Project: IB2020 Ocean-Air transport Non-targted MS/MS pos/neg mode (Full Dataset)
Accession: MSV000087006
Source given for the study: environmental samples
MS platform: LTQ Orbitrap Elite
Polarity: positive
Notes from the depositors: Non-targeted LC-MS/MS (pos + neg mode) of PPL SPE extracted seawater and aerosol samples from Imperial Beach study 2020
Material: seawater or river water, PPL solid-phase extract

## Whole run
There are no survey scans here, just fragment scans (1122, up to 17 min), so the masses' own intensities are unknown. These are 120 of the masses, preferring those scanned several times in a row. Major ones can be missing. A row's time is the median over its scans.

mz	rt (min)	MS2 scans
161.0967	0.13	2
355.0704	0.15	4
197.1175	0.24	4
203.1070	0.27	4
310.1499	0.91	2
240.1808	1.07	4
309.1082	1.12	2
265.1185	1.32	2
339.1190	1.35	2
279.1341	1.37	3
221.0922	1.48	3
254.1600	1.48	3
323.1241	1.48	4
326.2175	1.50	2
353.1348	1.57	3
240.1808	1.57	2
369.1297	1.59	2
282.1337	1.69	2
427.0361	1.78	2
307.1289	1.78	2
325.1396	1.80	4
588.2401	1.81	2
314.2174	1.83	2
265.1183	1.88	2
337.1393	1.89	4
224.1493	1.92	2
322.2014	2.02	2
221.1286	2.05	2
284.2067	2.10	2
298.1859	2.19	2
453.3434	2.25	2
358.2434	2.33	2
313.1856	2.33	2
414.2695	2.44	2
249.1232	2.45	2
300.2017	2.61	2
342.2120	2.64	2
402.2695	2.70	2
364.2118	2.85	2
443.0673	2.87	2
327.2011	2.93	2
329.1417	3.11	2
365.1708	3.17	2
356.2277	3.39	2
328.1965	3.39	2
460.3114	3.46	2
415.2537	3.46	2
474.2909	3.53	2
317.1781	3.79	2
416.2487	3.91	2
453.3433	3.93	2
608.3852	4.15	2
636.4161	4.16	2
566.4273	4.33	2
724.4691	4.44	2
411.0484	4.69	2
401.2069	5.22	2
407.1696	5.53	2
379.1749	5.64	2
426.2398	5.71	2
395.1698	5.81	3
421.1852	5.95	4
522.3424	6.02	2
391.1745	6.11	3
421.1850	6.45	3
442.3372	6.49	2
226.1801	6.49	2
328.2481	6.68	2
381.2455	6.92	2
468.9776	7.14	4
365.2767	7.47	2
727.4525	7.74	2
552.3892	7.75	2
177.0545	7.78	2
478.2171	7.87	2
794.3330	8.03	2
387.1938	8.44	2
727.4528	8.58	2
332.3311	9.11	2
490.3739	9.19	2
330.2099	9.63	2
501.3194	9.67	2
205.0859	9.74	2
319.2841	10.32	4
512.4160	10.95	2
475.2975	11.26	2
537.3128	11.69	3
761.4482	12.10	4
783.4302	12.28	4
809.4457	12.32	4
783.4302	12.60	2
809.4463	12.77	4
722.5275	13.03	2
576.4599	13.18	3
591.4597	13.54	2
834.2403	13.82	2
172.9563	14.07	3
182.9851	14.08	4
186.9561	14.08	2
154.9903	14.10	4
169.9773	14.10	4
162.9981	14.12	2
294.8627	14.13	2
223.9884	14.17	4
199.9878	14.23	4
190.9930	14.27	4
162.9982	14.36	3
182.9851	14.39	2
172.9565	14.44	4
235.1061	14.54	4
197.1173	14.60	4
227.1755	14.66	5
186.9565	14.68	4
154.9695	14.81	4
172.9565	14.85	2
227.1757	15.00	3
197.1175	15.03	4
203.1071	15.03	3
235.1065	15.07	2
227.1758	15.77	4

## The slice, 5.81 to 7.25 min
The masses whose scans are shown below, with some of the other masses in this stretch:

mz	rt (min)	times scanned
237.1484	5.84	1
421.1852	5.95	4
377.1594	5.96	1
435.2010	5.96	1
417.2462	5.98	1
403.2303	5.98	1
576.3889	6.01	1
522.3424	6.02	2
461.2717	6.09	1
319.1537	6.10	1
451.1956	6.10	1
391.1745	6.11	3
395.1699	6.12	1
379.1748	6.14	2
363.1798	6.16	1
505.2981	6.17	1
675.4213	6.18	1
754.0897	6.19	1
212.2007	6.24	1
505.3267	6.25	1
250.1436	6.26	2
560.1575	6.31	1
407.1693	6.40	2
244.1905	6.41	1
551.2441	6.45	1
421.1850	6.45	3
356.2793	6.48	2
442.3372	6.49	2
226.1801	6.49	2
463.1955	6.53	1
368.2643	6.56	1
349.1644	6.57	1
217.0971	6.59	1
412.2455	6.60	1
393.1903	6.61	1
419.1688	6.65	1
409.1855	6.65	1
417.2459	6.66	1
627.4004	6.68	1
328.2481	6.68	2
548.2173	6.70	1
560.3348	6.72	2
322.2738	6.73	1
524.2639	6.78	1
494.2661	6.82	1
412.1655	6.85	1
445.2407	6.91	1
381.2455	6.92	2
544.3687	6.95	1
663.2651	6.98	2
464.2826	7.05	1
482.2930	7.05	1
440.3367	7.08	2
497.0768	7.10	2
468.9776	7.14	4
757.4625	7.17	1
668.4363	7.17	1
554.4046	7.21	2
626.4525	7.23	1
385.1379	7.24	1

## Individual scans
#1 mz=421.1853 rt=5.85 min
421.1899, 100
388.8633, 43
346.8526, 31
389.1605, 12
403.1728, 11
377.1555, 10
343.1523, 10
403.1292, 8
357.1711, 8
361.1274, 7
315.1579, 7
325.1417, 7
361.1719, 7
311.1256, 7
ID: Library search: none. No confident formula. Losses from the precursor: H2O to 403.1728.

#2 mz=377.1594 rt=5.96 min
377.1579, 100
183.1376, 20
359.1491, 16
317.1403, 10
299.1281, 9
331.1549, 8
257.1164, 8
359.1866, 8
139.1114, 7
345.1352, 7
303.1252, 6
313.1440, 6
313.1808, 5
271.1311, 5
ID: Ion formula C20H25O7+; adduct and structure open. This scan alone may not settle the call.

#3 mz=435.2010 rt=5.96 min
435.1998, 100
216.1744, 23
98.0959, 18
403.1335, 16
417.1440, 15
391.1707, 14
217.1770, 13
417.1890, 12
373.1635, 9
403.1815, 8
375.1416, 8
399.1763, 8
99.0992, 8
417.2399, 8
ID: Best ion formula, uncertain: C23H31O8+.

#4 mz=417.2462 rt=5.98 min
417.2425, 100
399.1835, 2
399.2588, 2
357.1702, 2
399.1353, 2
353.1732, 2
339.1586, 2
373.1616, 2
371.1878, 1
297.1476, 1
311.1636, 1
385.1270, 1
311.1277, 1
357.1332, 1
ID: Ion formula C19H38NaO8+; adduct and structure open. Another ion of the same compound would help confirm this.

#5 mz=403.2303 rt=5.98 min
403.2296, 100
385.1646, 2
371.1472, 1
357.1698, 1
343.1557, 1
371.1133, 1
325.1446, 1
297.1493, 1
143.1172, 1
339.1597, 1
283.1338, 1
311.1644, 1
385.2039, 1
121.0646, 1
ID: Ion formula C18H36NaO8+; adduct and structure open. This scan alone may not settle the call.

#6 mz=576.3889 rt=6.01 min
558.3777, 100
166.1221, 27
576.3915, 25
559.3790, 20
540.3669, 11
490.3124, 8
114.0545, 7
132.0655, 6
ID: Best ion formula, uncertain: C33H54NO7+.
Fragment ions:
- 576.3915: precursor
- 558.3777: C33H52NO6+
- 540.3669: C33H50NO5+
- 166.1221: C10H16NO+
- 132.0655: C5H10NO3+
- 114.0545: C5H8NO2+

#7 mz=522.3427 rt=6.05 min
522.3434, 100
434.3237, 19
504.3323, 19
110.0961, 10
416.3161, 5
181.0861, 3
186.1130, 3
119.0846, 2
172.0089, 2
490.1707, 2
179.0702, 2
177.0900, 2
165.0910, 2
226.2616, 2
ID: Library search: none. No confident formula. By mass alone: 119.0846 C9H11+, 110.0961 C7H12N+.

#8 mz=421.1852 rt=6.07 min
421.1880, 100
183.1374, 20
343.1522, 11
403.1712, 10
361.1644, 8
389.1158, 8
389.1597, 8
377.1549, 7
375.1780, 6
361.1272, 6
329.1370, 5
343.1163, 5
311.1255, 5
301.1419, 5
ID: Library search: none. No confident formula. Losses from the precursor: CH2O2 to 375.1780.

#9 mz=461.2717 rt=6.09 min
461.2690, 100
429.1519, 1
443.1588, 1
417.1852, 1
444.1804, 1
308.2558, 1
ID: Best ion formula, uncertain: C27H41O4S+. Another ion of the same compound would help confirm this.

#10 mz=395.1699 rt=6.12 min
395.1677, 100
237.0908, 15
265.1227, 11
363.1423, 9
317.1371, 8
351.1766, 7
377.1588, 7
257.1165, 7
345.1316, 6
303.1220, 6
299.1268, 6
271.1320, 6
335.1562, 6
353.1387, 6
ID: Ion C20H27O8+, likely [M+H]+ of C20H26O8; structure open.
Fragment ions:
- 395.1677: precursor
- 377.1588: C20H25O7+
- 363.1423: C19H23O7+
- 345.1316: C19H21O6+
- 317.1371: C18H21O5+
- 303.1220: C17H19O5+
- 299.1268: C18H19O4+
- 271.1320: C17H19O3+
- 257.1165: C16H17O3+

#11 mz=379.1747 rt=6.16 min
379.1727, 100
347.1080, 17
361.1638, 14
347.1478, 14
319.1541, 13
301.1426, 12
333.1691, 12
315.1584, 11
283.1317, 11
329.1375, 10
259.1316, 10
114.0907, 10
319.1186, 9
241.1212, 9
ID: Ion C20H27O7+, likely [M+H]+ of C20H26O7; structure open.
Fragment ions:
- 379.1727: precursor
- 361.1638: C20H25O6+
- 347.1478: C19H23O6+
- 333.1691: C19H25O5+
- 329.1375: C19H21O5+
- 315.1584: C19H23O4+
- 301.1426: C18H21O4+
- 283.1317: C18H19O3+
- 259.1316: C16H19O3+
- 241.1212: C16H17O2+

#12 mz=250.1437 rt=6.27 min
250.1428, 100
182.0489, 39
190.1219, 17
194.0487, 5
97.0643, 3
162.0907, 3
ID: Ion formula C14H20NO3+; adduct and structure open.

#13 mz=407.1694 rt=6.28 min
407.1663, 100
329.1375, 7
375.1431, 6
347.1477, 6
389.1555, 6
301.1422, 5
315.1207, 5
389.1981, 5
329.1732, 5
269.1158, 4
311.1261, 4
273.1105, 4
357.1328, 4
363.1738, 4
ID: Ion C21H27O8+, likely [M+H]+ of C21H26O8; structure open.
Fragment ions:
- 407.1663: precursor
- 375.1431: C20H23O7+
- 357.1328: C20H21O6+
- 347.1477: C19H23O6+
- 329.1732: C20H25O4+
- 329.1375: C19H21O5+
- 315.1207: C18H19O5+
- 311.1261: C19H19O4+
- 301.1422: C18H21O4+
- 273.1105: C16H17O4+
- 269.1158: C17H17O3+

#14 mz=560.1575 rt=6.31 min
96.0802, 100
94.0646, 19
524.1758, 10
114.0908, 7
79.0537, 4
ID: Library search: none. No confident formula. By mass alone: 114.0908 C6H12NO+, 96.0802 C6H10N+, 94.0646 C6H8N+.

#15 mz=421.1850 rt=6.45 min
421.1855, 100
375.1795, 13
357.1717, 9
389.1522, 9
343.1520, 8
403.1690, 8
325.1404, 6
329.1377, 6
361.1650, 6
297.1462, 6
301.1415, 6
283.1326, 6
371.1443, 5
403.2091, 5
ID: Ion C22H29O8+, likely [M+H]+ of C22H28O8; structure open. This scan alone may not settle the call.
Fragment ions:
- 421.1855: precursor
- 375.1795: C21H27O6+
- 343.1520: C20H23O5+
- 329.1377: C19H21O5+
- 301.1415: C18H21O4+
- 297.1462: C19H21O3+
- 283.1326: C18H19O3+

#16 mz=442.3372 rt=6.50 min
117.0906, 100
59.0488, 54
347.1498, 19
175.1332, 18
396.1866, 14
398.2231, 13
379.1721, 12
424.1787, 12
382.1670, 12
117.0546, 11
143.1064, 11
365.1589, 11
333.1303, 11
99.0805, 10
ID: Likely PPG (7), CC(O)COC(C)COC(C)COC(C)COC(C)COC(C)COC(C)CO (C21H44O8, [M+NH4]+). Class: Organooxygen compounds.
Fragment ions:
- 143.1064: C8H15O2+
- 117.0906: C6H13O2+
- 117.0546: C5H9O3+
- 99.0805: C6H11O+
- 59.0488: C3H7O+
Ranked candidates for C21H44O8 [M+NH4]+:
- 83% PPG (7), CC(O)COC(C)COC(C)COC(C)COC(C)COC(C)COC(C)CO
- 17% something else

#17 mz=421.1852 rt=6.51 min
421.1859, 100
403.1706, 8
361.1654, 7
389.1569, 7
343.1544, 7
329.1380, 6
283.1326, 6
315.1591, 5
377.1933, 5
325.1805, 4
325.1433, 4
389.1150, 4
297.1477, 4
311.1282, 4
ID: Ion formula C22H29O8+; adduct and structure open.

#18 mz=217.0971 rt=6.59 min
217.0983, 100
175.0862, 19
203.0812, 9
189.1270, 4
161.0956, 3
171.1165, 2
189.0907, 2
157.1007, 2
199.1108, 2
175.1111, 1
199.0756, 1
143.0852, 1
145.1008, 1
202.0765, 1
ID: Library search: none. Ranked ion formulas (unconfirmed): C12H13N2O2+ 0.74. Under C12H13N2O2+: assigned product ions: 203.0812 C11H11N2O2+, 175.0862 C10H11N2O+, 161.0956 C11H13O+, 145.1008 C11H13+, 143.0852 C11H11+. Losses from the precursor: C2H2O to 175.0862.

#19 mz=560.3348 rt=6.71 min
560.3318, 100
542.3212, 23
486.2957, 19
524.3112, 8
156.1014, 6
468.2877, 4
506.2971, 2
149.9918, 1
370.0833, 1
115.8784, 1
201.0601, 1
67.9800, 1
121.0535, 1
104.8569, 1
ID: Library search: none. Ranked ion formulas (unconfirmed): C33H47NNaO5+ 0.53. The first would be C33H47NO5 as [M+Na]+. Under C33H47NNaO5+: assigned ions: 542.3212 C33H45NNaO4+, 486.2957 C30H41NNaO3+, 468.2877 C32H38NO2+, 156.1014 C8H14NO2+. Losses from the precursor: H2O to 542.3212, 2 H2O to 524.3112.

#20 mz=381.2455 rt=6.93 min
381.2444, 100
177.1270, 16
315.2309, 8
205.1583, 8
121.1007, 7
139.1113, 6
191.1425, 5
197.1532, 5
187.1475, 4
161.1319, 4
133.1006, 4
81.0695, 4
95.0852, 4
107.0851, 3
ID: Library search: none. Ranked ion formulas (unconfirmed): C22H37O3S+ 0.52. Under C22H37O3S+: fragment formulas: 315.2309 C21H31O2+, 205.1583 C14H21O+, 197.1532 C12H21O2+, 191.1425 C13H19O+, 187.1475 C14H19+, 177.1270 C12H17O+, 161.1319 C12H17+, 139.1113 C9H15O+, 133.1006 C10H13+, 121.1007 C9H13+, 107.0851 C8H11+, 95.0852 C7H11+, 81.0695 C6H9+.

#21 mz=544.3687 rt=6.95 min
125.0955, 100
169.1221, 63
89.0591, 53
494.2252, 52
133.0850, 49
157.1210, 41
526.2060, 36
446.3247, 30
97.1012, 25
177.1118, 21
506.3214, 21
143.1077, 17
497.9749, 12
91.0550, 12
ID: Ion C25H54NO11+, likely [M+NH4]+ of C25H50O11; structure open. This scan alone may not settle the call.
Fragment ions:
- 177.1118: C8H17O4+
- 169.1221: C10H17O2+
- 157.1210: C9H17O2+
- 133.0850: C6H13O3+
- 125.0955: C8H13O+
- 97.1012: C7H13+
- 89.0591: C4H9O2+
Ranked candidates for C25H50O11 [M+NH4]+:
- 12% COC(=O)CCCCCCCOCCOCCOCCOCCOCCOCCOCCOCCO (in silico)
- 88% something else

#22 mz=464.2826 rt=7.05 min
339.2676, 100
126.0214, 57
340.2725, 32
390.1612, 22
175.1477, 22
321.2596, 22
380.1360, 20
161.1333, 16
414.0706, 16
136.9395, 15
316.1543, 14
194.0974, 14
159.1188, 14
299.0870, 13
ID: Ion C26H42NO4S+, likely [M+H]+ of C26H41NO4S; structure open.
Fragment ions:
- 339.2676: C24H35O+
- 321.2596: C21H37S+
- 175.1477: C13H19+
- 159.1188: C9H19S+
- 126.0214: C2H8NO3S+

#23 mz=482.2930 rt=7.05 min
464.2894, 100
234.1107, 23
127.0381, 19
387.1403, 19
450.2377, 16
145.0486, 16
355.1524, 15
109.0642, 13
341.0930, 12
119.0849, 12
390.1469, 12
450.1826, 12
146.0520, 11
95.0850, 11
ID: Best ion formula, uncertain: C26H44NO5S+. Another ion of the same compound would help confirm this.

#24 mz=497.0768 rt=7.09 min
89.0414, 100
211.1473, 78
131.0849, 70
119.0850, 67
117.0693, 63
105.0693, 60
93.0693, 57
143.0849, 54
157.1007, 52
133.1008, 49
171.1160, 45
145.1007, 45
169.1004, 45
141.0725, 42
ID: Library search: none. No confident formula. By mass alone: 171.1160 C13H15+, 169.1004 C13H13+, 157.1007 C12H13+, 145.1007 C11H13+, 143.0849 C11H11+, 133.1008 C10H13+, 131.0849 C10H11+, 119.0850 C9H11+, 117.0693 C9H9+, 105.0693 C8H9+, 93.0693 C7H9+.

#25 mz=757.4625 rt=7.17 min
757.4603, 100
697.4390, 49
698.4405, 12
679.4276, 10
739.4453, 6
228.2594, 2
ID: Ion C42H65N2O10+, likely [M+H]+ of C42H64N2O10; structure open.
Fragment ions:
- 757.4603: precursor
- 697.4390: C40H61N2O8+
- 679.4276: C40H59N2O7+
Ranked candidates for C42H64N2O10 [M+H]+:
- 5% CNCCNCC1(O)C2OC(=O)C=C2C2C(CC3(O)C2(C)CCC2C3(O)CC3CC(C(C)C4CCCC4)CCC4C(O)CCC2(C=O)C34OC(C)=O)C1O (in silico)
- 3% CNCCNCC1(O)C2OC(=O)C=C2C2C(CC3(OC(C)=O)C2(C)CCC2C3(O)CC3CC(C(C)C4CCCC4)CCC4C(O)CCC2(C=O)C34O)C1O (in silico)
- 3% CNCCNCC1(O)C2OC(=O)C=C2C2C(CC3(O)C2(C)CCC2C3(O)CC3CC(C(C)C4CCCC4)CCC4C(OC(C)=O)CCC2(C=O)C34O)C1O (in silico)
- 89% something else

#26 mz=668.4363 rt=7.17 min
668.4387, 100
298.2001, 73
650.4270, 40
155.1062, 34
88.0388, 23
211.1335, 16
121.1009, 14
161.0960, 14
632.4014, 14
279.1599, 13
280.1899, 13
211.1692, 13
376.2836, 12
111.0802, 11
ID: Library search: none. No confident formula. By mass alone: 155.1062 C9H15O2+, 121.1009 C9H13+, 111.0802 C7H11O+, 88.0388 C3H6NO2+.

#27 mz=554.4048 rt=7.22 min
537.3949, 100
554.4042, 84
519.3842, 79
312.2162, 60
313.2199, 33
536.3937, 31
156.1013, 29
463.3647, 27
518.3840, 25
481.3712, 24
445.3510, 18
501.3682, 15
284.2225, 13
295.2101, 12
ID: Ion C31H56NO7+, likely [M+H]+ of C31H55NO7; structure open.

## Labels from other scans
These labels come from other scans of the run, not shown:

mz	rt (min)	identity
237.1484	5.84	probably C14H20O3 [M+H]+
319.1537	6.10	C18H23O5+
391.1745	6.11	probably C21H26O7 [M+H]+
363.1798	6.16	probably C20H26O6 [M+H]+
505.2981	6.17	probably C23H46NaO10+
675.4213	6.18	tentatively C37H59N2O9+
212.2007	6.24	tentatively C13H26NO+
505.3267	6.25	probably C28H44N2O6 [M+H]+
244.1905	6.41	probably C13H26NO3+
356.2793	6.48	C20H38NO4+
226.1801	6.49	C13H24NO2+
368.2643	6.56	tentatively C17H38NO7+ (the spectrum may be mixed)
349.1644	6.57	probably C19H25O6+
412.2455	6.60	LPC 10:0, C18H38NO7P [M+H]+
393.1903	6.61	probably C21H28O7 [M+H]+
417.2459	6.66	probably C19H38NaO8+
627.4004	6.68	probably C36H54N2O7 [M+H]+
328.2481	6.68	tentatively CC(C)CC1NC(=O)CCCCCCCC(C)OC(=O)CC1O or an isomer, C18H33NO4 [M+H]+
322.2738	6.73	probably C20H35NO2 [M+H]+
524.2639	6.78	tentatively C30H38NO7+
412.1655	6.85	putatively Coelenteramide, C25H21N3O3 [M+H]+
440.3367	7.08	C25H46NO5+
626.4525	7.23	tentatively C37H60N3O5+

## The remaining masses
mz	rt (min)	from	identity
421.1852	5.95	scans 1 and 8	no label
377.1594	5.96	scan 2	probably C20H25O7+
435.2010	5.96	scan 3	tentatively C23H31O8+
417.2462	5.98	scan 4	probably C19H38NaO8+
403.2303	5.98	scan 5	probably C18H36NaO8+
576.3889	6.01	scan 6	tentatively C33H54NO7+
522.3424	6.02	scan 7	no label
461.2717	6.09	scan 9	tentatively C27H41O4S+
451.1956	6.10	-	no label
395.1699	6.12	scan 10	probably C20H26O8 [M+H]+
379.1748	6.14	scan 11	probably C20H26O7 [M+H]+
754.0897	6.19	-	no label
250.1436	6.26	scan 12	probably C14H20NO3+
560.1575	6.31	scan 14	no label
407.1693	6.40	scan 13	probably C21H26O8 [M+H]+
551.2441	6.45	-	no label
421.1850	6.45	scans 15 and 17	probably C22H28O8 [M+H]+
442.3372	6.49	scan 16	likely PPG (7), C21H44O8 [M+NH4]+, usually a lab contaminant
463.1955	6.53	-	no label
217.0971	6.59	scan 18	no label
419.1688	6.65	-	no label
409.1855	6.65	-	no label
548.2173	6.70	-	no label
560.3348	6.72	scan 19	no label
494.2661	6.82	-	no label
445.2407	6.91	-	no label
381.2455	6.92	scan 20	no label
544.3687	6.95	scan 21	probably C25H50O11 [M+NH4]+
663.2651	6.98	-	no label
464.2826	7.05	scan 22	probably C26H41NO4S [M+H]+
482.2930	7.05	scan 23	tentatively C26H44NO5S+
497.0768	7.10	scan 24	no label
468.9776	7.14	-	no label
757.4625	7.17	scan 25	probably C42H64N2O10 [M+H]+
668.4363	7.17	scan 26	no label
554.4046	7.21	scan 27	probably C31H55NO7 [M+H]+
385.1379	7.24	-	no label